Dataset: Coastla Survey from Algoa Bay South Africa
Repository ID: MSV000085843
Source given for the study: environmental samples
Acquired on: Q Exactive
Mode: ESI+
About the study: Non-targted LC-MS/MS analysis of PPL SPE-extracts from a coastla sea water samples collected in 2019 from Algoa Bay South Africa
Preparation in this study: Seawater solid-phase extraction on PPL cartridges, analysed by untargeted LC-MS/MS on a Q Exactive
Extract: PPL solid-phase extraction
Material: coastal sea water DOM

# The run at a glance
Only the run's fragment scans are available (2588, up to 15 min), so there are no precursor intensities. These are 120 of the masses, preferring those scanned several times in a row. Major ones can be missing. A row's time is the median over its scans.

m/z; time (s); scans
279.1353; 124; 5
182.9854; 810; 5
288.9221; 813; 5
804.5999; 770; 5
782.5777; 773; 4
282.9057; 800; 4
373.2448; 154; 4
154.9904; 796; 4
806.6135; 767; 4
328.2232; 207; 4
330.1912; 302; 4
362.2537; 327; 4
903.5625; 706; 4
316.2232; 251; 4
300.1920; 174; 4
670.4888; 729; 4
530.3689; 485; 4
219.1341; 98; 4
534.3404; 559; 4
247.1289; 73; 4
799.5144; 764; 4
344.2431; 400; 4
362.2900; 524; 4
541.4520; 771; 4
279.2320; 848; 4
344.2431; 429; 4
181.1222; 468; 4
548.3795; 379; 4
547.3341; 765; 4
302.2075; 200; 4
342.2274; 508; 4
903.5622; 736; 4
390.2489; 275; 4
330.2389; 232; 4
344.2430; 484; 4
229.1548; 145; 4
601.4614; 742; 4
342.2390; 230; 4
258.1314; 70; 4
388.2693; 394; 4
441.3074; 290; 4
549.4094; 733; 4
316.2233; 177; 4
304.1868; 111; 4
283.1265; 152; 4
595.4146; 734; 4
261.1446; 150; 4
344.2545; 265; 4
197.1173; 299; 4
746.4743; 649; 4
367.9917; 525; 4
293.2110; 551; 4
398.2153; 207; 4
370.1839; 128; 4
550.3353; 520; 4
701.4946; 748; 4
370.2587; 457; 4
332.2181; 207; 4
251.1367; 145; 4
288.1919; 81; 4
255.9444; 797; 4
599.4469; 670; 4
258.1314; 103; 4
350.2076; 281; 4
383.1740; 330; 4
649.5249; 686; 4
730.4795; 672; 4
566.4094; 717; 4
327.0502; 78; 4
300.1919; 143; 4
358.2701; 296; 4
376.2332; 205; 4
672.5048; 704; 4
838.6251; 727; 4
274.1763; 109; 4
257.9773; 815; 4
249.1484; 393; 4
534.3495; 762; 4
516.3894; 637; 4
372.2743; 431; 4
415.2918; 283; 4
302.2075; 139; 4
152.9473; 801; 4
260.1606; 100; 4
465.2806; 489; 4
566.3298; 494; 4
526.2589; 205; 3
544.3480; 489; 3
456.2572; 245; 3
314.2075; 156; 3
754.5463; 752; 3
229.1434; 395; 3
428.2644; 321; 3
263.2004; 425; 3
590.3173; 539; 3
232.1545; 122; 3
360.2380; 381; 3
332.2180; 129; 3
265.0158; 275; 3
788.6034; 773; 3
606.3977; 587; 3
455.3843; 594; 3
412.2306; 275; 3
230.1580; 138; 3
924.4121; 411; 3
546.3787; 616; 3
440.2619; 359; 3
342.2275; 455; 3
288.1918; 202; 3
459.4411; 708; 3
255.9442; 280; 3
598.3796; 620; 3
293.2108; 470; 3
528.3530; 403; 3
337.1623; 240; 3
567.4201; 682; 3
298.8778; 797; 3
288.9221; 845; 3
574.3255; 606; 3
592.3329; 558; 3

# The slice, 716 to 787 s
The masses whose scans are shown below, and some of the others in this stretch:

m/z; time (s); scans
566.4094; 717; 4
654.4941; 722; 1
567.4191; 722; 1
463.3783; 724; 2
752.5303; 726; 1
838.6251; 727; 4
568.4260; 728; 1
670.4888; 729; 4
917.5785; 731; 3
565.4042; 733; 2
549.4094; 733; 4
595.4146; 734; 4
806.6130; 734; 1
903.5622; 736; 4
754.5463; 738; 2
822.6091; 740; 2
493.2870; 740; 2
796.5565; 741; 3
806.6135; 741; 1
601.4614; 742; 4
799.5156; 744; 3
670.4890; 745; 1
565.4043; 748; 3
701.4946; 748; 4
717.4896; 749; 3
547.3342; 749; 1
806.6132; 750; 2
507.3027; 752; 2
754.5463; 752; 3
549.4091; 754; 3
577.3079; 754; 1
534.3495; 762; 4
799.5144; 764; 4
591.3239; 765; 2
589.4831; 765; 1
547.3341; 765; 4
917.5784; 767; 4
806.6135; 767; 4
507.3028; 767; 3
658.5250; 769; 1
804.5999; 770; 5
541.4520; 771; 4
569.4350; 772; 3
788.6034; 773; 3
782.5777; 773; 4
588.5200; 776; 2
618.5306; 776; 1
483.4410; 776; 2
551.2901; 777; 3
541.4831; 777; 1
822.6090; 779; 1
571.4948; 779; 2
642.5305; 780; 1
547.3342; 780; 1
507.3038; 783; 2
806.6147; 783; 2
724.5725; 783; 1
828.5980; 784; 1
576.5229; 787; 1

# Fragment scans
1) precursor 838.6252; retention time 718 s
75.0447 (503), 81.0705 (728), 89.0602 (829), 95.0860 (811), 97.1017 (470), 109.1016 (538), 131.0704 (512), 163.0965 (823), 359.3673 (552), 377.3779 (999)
By mass alone: 131.0704 C6H11O3+, 109.1016 C8H13+, 97.1017 C7H13+, 95.0860 C7H11+, 89.0602 C4H9O2+, 81.0705 C6H9+, 75.0447 C3H7O2+. Commonly read as 89.0602 (polyethylene glycol unit), though other structures fit.

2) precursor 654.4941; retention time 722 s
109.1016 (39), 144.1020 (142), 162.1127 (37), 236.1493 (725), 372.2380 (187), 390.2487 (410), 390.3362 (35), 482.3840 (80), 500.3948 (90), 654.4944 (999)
Tentative composition C37H68NO8+. A better scan would help confirm this. Confidence 0.60.
Fragment ions:
- 654.4944 precursor
- 500.3948 C28H54NO6+
- 482.3840 C28H52NO5+
- 390.3362 C25H44NO2+
- 390.2487 C19H36NO7+
- 372.2380 C19H34NO6+
- 236.1493 C10H22NO5+
- 162.1127 C7H16NO3+
- 109.1016 C8H13+

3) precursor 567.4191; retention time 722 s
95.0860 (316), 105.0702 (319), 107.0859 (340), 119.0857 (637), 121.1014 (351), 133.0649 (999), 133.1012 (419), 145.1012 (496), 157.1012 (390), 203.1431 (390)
C40H55O2+; most likely C40H54O2 as [M+H]+. No structure assigned. Confidence 0.93. Class: Prenol lipids.
Fragment ions:
- 203.1431 C14H19O+
- 157.1012 C12H13+
- 145.1012 C11H13+
- 133.1012 C10H13+
- 133.0649 C9H9O+
- 121.1014 C9H13+
- 119.0857 C9H11+
- 107.0859 C8H11+
- 105.0702 C8H9+
- 95.0860 C7H11+
Possible structures for C40H54O2 [M+H]+ (probability):
- 3'-Hydroxyechinenone, CC(C=CC=C(C)C=CC1=C(C)CC(O)CC1(C)C)=CC=CC=C(C)C=CC=C(C)C=CC1=C(C)C(=O)CCC1(C)C 0.17
- 4'-hydroxyechinenone, CC(C=CC=C(C)C=CC1=C(C)C(=O)CCC1(C)C)=CC=CC=C(C)C=CC=C(C)C=CC1=C(C)C(O)CCC1(C)C 0.10
- CC(C=CC=C(C)C=CC1=C(C)C(=O)CCC1(C)C)=CC=CC=C(C)C=CC=C(C)C=CC1=C(C)CCC(O)C1(C)C 0.04
- none of these 0.69

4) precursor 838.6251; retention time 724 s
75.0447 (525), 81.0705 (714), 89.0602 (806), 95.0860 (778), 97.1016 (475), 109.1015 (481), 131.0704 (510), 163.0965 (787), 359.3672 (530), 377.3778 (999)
By mass alone: 131.0704 C6H11O3+, 109.1015 C8H13+, 97.1016 C7H13+, 95.0860 C7H11+, 89.0602 C4H9O2+, 81.0705 C6H9+, 75.0447 C3H7O2+. Commonly read as 89.0602 (polyethylene glycol unit), though other structures fit.

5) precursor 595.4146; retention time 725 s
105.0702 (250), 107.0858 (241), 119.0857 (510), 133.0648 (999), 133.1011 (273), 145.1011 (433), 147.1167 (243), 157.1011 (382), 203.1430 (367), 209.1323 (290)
Tentative composition C41H55O3+. Confidence 0.58.
Fragment ions:
- 209.1323 C16H17+
- 203.1430 C14H19O+
- 157.1011 C12H13+
- 147.1167 C11H15+
- 145.1011 C11H13+
- 133.1011 C10H13+
- 133.0648 C9H9O+
- 119.0857 C9H11+
- 107.0858 C8H11+
- 105.0702 C8H9+

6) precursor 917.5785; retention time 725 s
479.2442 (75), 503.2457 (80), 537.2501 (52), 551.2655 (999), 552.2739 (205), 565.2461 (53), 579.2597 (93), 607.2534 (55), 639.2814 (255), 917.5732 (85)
Tentative composition C56H77N4O7+. Confidence 0.68.
Fragment ions:
- 917.5732 precursor
- 639.2814 C36H39N4O7+
- 579.2597 C34H35N4O5+
- 565.2461 C33H33N4O5+
- 551.2655 C33H35N4O4+
- 537.2501 C32H33N4O4+
- 503.2457 C32H31N4O2+
Possible structures for C56H76N4O7 [M+H]+ (probability):
- C=Cc1c(C)c2cc3nc(c4c5nc(cc6[nH]c(cc1[nH]2)c(C)c6CC)C(C)=C5C(=O)OC4(OC)C(=O)OC)C(CCC(=O)OCC=C(C)CCCC(C)CCCC(C)CCCC(C)C)C3C 0.15
- C=Cc1c2[nH]c(c1C)C=C1N=C(C(=C(O)C(=O)OC)C3=NC(=CC4=NC(=C2)C(C)=C4CC)C(C)=C3C(=O)OC)C(CCC(=O)OCC=C(C)CCCC(C)CCCC(C)CCCC(C)C)C1C 0.06
- none of these 0.79

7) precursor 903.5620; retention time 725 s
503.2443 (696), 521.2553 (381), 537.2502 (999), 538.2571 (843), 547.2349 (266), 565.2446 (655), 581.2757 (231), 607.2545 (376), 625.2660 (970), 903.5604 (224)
Tentatively C=Cc1c(C)c2cc3nc(c4c5nc(cc6[nH]c(cc1[nH]2)c(C)c6CC)C(C)=C5C(=O)OC4(O)C(=O)OC)C(CCC(=O)OCC=C(C)CCCC(C)CCCC(C)CCCC(C)C)C3C or a related isomer (C55H74N4O7, [M+H]+). Confidence 0.52.
Fragment ions:
- 903.5604 precursor
- 625.2660 C35H37N4O7+
- 607.2545 C35H35N4O6+
- 581.2757 C34H37N4O5+
- 565.2446 C33H33N4O5+
- 547.2349 C33H31N4O4+
- 538.2571 C29H36N3O7+
- 537.2502 C32H33N4O4+

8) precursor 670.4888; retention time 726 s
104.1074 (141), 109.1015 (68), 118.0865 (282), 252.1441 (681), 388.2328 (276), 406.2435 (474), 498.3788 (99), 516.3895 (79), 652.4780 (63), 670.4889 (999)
Level 4: C37H67NO9 | [M+H]+.
Fragment ions:
- 670.4889 precursor
- 652.4780 C37H66NO8+ (loss of H2O)
- 516.3895 C28H54NO7+
- 498.3788 C28H52NO6+
- 406.2435 C19H36NO8+
- 388.2328 C19H34NO7+
- 252.1441 C10H22NO6+
- 118.0865 C5H12NO2+
- 109.1015 C8H13+
- 104.1074 C5H14NO+

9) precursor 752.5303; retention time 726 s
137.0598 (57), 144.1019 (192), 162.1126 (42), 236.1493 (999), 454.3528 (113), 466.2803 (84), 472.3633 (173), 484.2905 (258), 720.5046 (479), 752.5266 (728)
Formula candidates: C42H74NO10+, score 0.88. The first would be C42H73NO10 as [M+H]+. Under C42H74NO10+: peaks explained: 720.5046 C41H70NO9+, 484.2905 C25H42NO8+, 472.3633 C26H50NO6+, 466.2803 C25H40NO7+, 454.3528 C26H48NO5+, 236.1493 C10H22NO5+, 162.1126 C7H16NO3+, 144.1019 C7H14NO2+, 137.0598 C8H9O2+. Losses from the precursor: CH4O to 720.5046.

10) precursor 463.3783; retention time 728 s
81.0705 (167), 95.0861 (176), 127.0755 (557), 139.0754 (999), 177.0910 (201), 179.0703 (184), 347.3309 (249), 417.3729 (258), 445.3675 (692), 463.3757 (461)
Composition C29H51O4+; not identified further. Confidence 0.99.
Fragment ions:
- 463.3757 precursor
- 445.3675 C29H49O3+ (loss of H2O)
- 417.3729 C28H49O2+ (loss of CH2O2)
- 347.3309 C24H43O+
- 179.0703 C10H11O3+
- 177.0910 C11H13O2+
- 139.0754 C8H11O2+
- 127.0755 C7H11O2+
- 95.0861 C7H11+
- 81.0705 C6H9+

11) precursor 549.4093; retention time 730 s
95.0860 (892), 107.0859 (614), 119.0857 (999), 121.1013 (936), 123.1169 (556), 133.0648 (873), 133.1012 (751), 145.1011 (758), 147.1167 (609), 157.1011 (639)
Tentative composition C40H53O+. Confidence 0.76. Class: Prenol lipids.
Fragment ions:
- 157.1011 C12H13+
- 147.1167 C11H15+
- 145.1011 C11H13+
- 133.1012 C10H13+
- 133.0648 C9H9O+
- 123.1169 C9H15+
- 121.1013 C9H13+
- 119.0857 C9H11+
- 107.0859 C8H11+
- 95.0860 C7H11+

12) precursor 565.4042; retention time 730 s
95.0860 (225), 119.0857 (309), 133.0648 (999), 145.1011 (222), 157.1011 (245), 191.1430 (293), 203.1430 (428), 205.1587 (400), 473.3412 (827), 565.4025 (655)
[M+H]+ of C40H52O2. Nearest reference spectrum Canthaxanthin (Euglenanone), CC(C=CC=C(C)C=CC1=C(C)C(=O)CCC1(C)C)=CC=CC=C(C)C=CC=C(C)C=CC1=C(C)C(=O)CCC1(C)C; the fit is partial, so an isomer is as likely.
Fragment ions:
- 565.4025 precursor
- 203.1430 C14H19O+
- 191.1430 C13H19O+
- 157.1011 C12H13+
- 145.1011 C11H13+
- 133.0648 C9H9O+
- 119.0857 C9H11+
- 95.0860 C7H11+

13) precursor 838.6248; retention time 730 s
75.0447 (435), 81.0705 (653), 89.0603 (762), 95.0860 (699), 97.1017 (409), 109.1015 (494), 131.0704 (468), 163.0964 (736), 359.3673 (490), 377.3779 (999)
Tentative composition C42H89NNaO13+. This ion alone may not settle the call. Confidence 0.67.
Fragment ions:
- 377.3779 C26H49O+
- 359.3673 C26H47+
- 163.0964 C7H15O4+
- 131.0704 C6H11O3+
- 109.1015 C8H13+
- 97.1017 C7H13+
- 95.0860 C7H11+
- 89.0603 C4H9O2+
- 81.0705 C6H9+
- 75.0447 C3H7O2+

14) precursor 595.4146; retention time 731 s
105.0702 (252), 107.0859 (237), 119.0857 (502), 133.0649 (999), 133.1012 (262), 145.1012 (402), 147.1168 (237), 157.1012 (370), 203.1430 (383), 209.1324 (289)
Tentative composition C41H55O3+. Confidence 0.58.
Fragment ions:
- 209.1324 C16H17+
- 203.1430 C14H19O+
- 157.1012 C12H13+
- 147.1168 C11H15+
- 145.1012 C11H13+
- 133.1012 C10H13+
- 133.0649 C9H9O+
- 119.0857 C9H11+
- 107.0859 C8H11+
- 105.0702 C8H9+

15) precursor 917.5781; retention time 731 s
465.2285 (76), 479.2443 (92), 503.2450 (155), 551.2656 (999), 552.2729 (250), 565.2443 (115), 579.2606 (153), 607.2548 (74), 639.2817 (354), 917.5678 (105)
Tentative composition C56H77N4O7+. Confidence 0.54.
Fragment ions:
- 639.2817 C36H39N4O7+
- 607.2548 C35H35N4O6+
- 579.2606 C34H35N4O5+
- 565.2443 C33H33N4O5+
- 552.2729 C30H38N3O7+
- 551.2656 C33H35N4O4+
Possible structures for C56H76N4O7 [M+H]+ (probability):
- C=Cc1c(C)c2cc3nc(c4c5nc(cc6[nH]c(cc1[nH]2)c(C)c6CC)C(C)=C5C(=O)OC4(OC)C(=O)OC)C(CCC(=O)OCC=C(C)CCCC(C)CCCC(C)CCCC(C)C)C3C 0.27
- C=Cc1c2[nH]c(c1C)C=C1N=C(C(=C(O)C(=O)OC)C3=NC(=CC4=NC(=C2)C(C)=C4CC)C(C)=C3C(=O)OC)C(CCC(=O)OCC=C(C)CCCC(C)CCCC(C)CCCC(C)C)C1C 0.04
- none of these 0.69

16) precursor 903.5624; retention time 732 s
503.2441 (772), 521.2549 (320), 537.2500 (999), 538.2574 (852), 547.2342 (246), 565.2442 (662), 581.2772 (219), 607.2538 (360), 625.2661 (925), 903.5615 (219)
Tentatively C=Cc1c(C)c2cc3nc(c4c5nc(cc6[nH]c(cc1[nH]2)c(C)c6CC)C(C)=C5C(=O)OC4(O)C(=O)OC)C(CCC(=O)OCC=C(C)CCCC(C)CCCC(C)CCCC(C)C)C3C or a related isomer (C55H74N4O7, [M+H]+). Confidence 0.53. Class: Tetrapyrroles and derivatives.
Fragment ions:
- 903.5615 precursor
- 625.2661 C35H37N4O7+
- 607.2538 C35H35N4O6+
- 581.2772 C34H37N4O5+
- 565.2442 C33H33N4O5+
- 547.2342 C33H31N4O4+
- 538.2574 C29H36N3O7+
- 537.2500 C32H33N4O4+

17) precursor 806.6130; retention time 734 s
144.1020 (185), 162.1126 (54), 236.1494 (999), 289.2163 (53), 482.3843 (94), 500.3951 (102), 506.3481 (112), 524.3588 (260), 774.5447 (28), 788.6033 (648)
Losses from the precursor: H2O to 788.6033. By mass alone: 162.1126 C7H16NO3+, 144.1020 C7H14NO2+.

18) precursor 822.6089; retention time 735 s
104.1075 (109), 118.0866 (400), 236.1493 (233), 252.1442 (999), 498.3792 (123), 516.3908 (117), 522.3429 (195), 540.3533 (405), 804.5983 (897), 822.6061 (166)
Losses from the precursor: H2O to 804.5983. By mass alone: 118.0866 C5H12NO2+, 104.1075 C5H14NO+.

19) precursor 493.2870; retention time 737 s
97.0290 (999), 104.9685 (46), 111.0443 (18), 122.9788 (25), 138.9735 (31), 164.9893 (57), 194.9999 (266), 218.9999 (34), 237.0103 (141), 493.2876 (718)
Formula candidates: C21H41N4O9+, score 0.31. By mass alone: 97.0290 C5H5O2+.

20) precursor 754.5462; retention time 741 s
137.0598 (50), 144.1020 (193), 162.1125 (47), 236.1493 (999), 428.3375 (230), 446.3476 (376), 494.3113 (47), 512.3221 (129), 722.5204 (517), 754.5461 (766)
Formula candidates: C42H76NO10+, score 0.86. The first would be C42H75NO10 as [M+H]+. Under C42H76NO10+: assigned product ions: 722.5204 C41H72NO9+, 512.3221 C27H46NO8+, 494.3113 C27H44NO7+, 446.3476 C24H48NO6+, 428.3375 C24H46NO5+, 236.1493 C10H22NO5+, 162.1125 C7H16NO3+, 144.1020 C7H14NO2+, 137.0598 C8H9O2+. Losses from the precursor: CH4O to 722.5204.

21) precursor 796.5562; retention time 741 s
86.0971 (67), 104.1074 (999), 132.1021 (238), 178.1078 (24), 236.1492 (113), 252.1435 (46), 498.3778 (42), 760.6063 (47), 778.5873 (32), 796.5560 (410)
By mass alone: 132.1021 C6H14NO2+, 104.1074 C5H14NO+, 86.0971 C5H12N+. Commonly read as 104.1074 (choline), though other structures fit.

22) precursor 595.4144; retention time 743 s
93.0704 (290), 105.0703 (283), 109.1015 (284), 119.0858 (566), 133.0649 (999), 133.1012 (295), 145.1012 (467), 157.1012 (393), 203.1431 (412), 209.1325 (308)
Tentative composition C41H55O3+. Confidence 0.58.
Fragment ions:
- 209.1325 C16H17+
- 203.1431 C14H19O+
- 157.1012 C12H13+
- 145.1012 C11H13+
- 133.1012 C10H13+
- 133.0649 C9H9O+
- 119.0858 C9H11+
- 109.1015 C8H13+
- 105.0703 C8H9+
- 93.0704 C7H9+

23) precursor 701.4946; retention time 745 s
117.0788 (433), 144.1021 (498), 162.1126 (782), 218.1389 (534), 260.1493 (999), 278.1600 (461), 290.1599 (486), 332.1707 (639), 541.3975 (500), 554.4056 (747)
Formula candidates: C37H69N2O10+, score 0.15. By mass alone: 162.1126 C7H16NO3+, 144.1021 C7H14NO2+.

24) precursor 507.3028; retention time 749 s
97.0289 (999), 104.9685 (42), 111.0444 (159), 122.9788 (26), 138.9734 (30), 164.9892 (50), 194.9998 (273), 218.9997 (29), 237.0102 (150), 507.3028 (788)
Formula candidates: C22H43N4O9+, score 0.33. By mass alone: 111.0444 C6H7O2+, 97.0289 C5H5O2+.

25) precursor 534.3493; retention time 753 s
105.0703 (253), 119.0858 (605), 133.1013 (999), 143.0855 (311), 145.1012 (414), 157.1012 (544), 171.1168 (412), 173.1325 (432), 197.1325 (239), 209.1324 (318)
Formula candidates: C35H49ClNO+, score 0.13. By mass alone: 173.1325 C13H17+, 171.1168 C13H15+, 157.1012 C12H13+, 145.1012 C11H13+, 143.0855 C11H11+, 133.1013 C10H13+, 119.0858 C9H11+, 105.0703 C8H9+.

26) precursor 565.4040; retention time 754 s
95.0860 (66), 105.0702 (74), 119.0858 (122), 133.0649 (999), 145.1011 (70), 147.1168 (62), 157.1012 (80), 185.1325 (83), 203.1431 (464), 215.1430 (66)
Neutral formula C40H52O2 ([M+H]+); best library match Canthaxanthin (Euglenanone), SMILES CC(C=CC=C(C)C=CC1=C(C)C(=O)CCC1(C)C)=CC=CC=C(C)C=CC=C(C)C=CC1=C(C)C(=O)CCC1(C)C.
Fragment ions:
- 215.1430 C15H19O+
- 203.1431 C14H19O+ (*C=C(C)C=CC1=C(C)C(=O)CCC1(C)C)
- 185.1325 C14H17+
- 157.1012 C12H13+
- 147.1168 C11H15+
- 145.1011 C11H13+
- 133.0649 C9H9O+
- 119.0858 C9H11+
- 105.0702 C8H9+
- 95.0860 C7H11+

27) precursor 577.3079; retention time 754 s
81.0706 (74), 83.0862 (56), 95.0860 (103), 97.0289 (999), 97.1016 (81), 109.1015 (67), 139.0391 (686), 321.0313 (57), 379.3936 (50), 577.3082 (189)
Formula candidates: C35H46O5P+, score 0.24. By mass alone: 139.0391 C7H7O3+, 109.1015 C8H13+, 97.1016 C7H13+, 97.0289 C5H5O2+, 95.0860 C7H11+, 83.0862 C6H11+, 81.0706 C6H9+.

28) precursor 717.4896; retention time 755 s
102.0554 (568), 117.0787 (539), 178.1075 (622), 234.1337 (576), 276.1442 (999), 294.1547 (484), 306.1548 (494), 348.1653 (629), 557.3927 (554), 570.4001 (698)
Formula candidates: C37H69N2O11+, score 0.14. By mass alone: 102.0554 C4H8NO2+.

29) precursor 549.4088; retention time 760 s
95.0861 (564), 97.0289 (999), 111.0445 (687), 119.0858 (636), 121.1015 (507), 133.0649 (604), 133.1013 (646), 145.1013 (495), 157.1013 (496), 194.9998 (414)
Tentative composition C40H53O+. Confidence 0.76. Class: Prenol lipids.
Fragment ions:
- 157.1013 C12H13+
- 145.1013 C11H13+
- 133.1013 C10H13+
- 133.0649 C9H9O+
- 121.1015 C9H13+
- 119.0858 C9H11+
- 95.0861 C7H11+

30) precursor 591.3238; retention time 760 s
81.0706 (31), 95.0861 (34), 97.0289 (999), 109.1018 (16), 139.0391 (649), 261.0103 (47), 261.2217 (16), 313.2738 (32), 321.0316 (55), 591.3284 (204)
Formula candidates: C36H48O5P+, score 0.30. By mass alone: 139.0391 C7H7O3+, 97.0289 C5H5O2+.

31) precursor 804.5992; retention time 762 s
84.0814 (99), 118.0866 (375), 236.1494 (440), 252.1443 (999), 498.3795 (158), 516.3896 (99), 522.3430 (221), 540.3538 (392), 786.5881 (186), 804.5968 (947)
Losses from the precursor: H2O to 786.5881. By mass alone: 118.0866 C5H12NO2+, 84.0814 C5H10N+.

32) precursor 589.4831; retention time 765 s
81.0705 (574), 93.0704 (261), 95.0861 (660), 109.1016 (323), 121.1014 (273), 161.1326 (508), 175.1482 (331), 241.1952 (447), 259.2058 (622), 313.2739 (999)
C37H65O5+; most likely C37H64O5 as [M+H]+. No structure assigned. Confidence 0.90. Class: Glycerolipids.
Fragment ions:
- 313.2739 C19H37O3+
- 259.2058 C18H27O+
- 241.1952 C18H25+
- 175.1482 C13H19+
- 161.1326 C12H17+
- 121.1014 C9H13+
- 109.1016 C8H13+
- 95.0861 C7H11+
- 93.0704 C7H9+
- 81.0705 C6H9+

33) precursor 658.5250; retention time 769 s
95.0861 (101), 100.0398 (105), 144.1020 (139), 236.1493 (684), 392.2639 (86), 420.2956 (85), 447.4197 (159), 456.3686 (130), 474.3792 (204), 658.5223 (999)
Formula candidates: C37H72NO8+, score 0.87. Under C37H72NO8+: fragments: 474.3792 C26H52NO6+, 456.3686 C26H50NO5+, 447.4197 C30H55O2+, 420.2956 C21H42NO7+, 392.2639 C19H38NO7+, 236.1493 C10H22NO5+, 144.1020 C7H14NO2+, 100.0398 C4H6NO2+, 95.0861 C7H11+.

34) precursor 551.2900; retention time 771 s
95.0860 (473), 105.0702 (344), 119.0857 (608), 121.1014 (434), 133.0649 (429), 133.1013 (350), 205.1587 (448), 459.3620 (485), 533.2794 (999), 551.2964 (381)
Losses from the precursor: H2O to 533.2794. By mass alone: 133.1013 C10H13+, 121.1014 C9H13+, 119.0857 C9H11+, 105.0702 C8H9+, 95.0860 C7H11+.

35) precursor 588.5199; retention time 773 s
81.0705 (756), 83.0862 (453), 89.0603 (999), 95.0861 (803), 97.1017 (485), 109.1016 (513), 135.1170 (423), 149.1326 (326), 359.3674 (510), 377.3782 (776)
C34H70NO6+; most likely C34H66O6 as [M+NH4]+. No structure assigned. Confidence 0.87.
Fragment ions:
- 149.1326 C11H17+
- 135.1170 C10H15+
- 109.1016 C8H13+
- 97.1017 C7H13+
- 95.0861 C7H11+
- 83.0862 C6H11+
- 81.0705 C6H9+

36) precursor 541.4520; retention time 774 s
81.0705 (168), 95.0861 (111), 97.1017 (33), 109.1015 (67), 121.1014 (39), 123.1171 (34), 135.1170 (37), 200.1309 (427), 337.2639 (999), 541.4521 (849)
[M+H]+ of C38H56N2; best candidate, uncertain: Sandacrabin A, CC(C)=CCCC(C)=CCCC(C)=CCn1c(C=C(C)CCC=C(C)CCC=C(C)C)nc2cc(C)c(C)cc21. Confidence 0.65.
Fragment ions:
- 541.4521 precursor
- 337.2639 C23H33N2+
- 200.1309 C13H16N2+•
- 109.1015 C8H13+
- 95.0861 C7H11+
- 81.0705 C6H9+
Possible structures for C38H56N2 [M+H]+ (probability):
- Sandacrabin A, CC(C)=CCCC(C)=CCCC(C)=CCn1c(C=C(C)CCC=C(C)CCC=C(C)C)nc2cc(C)c(C)cc21 0.65
- none of these 0.35

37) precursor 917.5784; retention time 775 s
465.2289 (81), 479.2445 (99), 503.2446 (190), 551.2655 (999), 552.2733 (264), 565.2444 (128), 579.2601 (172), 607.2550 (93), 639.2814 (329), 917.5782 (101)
Tentative composition C56H77N4O7+. Confidence 0.54.
Fragment ions:
- 917.5782 precursor
- 639.2814 C36H39N4O7+
- 607.2550 C35H35N4O6+
- 579.2601 C34H35N4O5+
- 565.2444 C33H33N4O5+
- 551.2655 C33H35N4O4+
Possible structures for C56H76N4O7 [M+H]+ (probability):
- C=Cc1c(C)c2cc3nc(c4c5nc(cc6[nH]c(cc1[nH]2)c(C)c6CC)C(C)=C5C(=O)OC4(OC)C(=O)OC)C(CCC(=O)OCC=C(C)CCCC(C)CCCC(C)CCCC(C)C)C3C 0.27
- C=Cc1c2[nH]c(c1C)C=C1N=C(C(=C(O)C(=O)OC)C3=NC(=CC4=NC(=C2)C(C)=C4CC)C(C)=C3C(=O)OC)C(CCC(=O)OCC=C(C)CCCC(C)CCCC(C)CCCC(C)C)C1C 0.04
- none of these 0.69

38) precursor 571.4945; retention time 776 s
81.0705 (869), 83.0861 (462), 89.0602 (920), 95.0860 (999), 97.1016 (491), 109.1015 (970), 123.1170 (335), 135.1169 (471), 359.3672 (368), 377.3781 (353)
Comes out with scan 35, and together they fit one molecule, C34H66O6, as [M+NH4]+ there and [M+H]+ here. From this scan alone: Formula candidates: C34H67O6+, score 0.63. The first would be C34H66O6 as [M+H]+. Under C34H67O6+: fragments: 377.3781 C26H49O+, 135.1169 C10H15+, 123.1170 C9H15+, 109.1015 C8H13+, 97.1016 C7H13+, 95.0860 C7H11+, 83.0861 C6H11+, 81.0705 C6H9+.

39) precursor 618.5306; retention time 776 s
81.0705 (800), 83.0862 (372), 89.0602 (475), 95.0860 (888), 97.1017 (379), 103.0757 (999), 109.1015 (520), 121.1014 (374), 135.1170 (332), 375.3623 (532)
Tentative composition C35H72NO7+. Confidence 0.58.
Fragment ions:
- 135.1170 C10H15+
- 121.1014 C9H13+
- 109.1015 C8H13+
- 103.0757 C5H11O2+
- 97.1017 C7H13+
- 95.0860 C7H11+
- 83.0862 C6H11+
- 81.0705 C6H9+

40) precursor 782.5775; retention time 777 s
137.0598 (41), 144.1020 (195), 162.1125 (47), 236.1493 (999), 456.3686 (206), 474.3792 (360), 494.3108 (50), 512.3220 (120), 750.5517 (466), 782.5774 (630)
Losses from the precursor: CH4O to 750.5517. By mass alone: 144.1020 C7H14NO2+.

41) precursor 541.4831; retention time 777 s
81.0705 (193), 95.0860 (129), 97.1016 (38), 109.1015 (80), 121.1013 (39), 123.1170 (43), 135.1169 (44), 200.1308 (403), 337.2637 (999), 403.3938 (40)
By mass alone: 109.1015 C8H13+, 95.0860 C7H11+, 81.0705 C6H9+.

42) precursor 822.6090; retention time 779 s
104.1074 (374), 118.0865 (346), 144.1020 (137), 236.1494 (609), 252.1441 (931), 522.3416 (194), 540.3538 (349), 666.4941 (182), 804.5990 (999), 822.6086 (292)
Losses from the precursor: H2O to 804.5990. By mass alone: 144.1020 C7H14NO2+, 118.0865 C5H12NO2+, 104.1074 C5H14NO+. Commonly read as 104.1074 (choline), though other structures fit.

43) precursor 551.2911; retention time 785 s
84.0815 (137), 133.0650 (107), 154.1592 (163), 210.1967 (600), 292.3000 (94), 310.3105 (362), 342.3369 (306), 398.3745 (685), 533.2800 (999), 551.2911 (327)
[M+H]+ of C35H38N2O4; best candidate, uncertain: O=C1N(Cc2cccc(CO)c2)C(CCc2ccccc2)C(O)C(Cc2ccccc2)N1Cc1cccc(CO)c1.

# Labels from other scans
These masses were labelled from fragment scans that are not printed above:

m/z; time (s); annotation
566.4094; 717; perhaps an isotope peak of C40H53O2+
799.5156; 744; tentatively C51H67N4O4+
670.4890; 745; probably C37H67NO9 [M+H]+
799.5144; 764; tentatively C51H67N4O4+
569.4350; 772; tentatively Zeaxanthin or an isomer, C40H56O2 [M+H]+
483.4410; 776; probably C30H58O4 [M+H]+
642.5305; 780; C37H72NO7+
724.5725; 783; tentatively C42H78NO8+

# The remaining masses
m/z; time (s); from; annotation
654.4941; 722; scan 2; tentatively C37H68NO8+
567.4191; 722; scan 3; probably C40H54O2 [M+H]+
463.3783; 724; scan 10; C29H51O4+
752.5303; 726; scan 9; unassigned
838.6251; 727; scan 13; tentatively C42H89NNaO13+
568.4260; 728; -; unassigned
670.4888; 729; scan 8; probably C37H67NO9 [M+H]+
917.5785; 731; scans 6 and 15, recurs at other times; tentatively C56H77N4O7+ (perhaps background, or a peak's tail)
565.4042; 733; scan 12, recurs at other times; tentatively Canthaxanthin (Euglenanone) or an isomer, C40H52O2 [M+H]+ (perhaps background, or a peak's tail)
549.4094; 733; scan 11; tentatively C40H53O+
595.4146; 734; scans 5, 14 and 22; tentatively C41H55O3+
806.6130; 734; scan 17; unassigned
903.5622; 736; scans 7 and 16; tentatively C=Cc1c(C)c2cc3nc(c4c5nc(cc6[nH]c(cc1[nH]2)c(C)c6CC)C(C)=C5C(=O)OC4(O)C(=O)OC)C(CCC(=O)OCC=C(C)CCCC(C)CCCC(C)CCCC(C)C)C3C or an isomer, C55H74N4O7 [M+H]+
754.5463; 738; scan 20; unassigned
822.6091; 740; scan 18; unassigned
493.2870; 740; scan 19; unassigned
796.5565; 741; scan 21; unassigned
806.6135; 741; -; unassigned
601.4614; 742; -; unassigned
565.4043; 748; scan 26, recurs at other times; putatively Canthaxanthin (Euglenanone), C40H52O2 [M+H]+ (perhaps background, or a peak's tail)
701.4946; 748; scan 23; unassigned
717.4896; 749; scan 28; unassigned
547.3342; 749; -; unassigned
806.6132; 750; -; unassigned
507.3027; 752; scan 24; unassigned
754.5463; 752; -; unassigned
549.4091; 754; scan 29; tentatively C40H53O+
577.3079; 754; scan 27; unassigned
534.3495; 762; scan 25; unassigned
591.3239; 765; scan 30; unassigned
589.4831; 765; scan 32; probably C37H64O5 [M+H]+
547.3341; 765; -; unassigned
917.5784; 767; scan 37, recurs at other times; tentatively C56H77N4O7+ (perhaps background, or a peak's tail)
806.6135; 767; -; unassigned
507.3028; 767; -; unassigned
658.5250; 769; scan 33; unassigned
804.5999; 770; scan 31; unassigned
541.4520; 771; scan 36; tentatively Sandacrabin A, C38H56N2 [M+H]+
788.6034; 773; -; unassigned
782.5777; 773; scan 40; unassigned
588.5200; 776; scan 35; probably C34H66O6 [M+NH4]+
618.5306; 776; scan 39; tentatively C35H72NO7+
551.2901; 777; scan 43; tentatively O=C1N(Cc2cccc(CO)c2)C(CCc2ccccc2)C(O)C(Cc2ccccc2)N1Cc1cccc(CO)c1, C35H38N2O4 [M+H]+
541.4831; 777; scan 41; unassigned
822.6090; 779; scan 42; unassigned
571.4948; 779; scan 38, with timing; probably [M+H]+ of the molecule that gives 588.5200 (C34H66O6)
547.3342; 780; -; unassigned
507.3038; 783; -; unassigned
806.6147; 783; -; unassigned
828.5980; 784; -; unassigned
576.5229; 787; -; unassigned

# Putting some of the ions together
- At 776 s, 2 masses probably come from one molecule, C34H66O6: 588.5200 [M+NH4]+ and 571.4948 [M+H]+.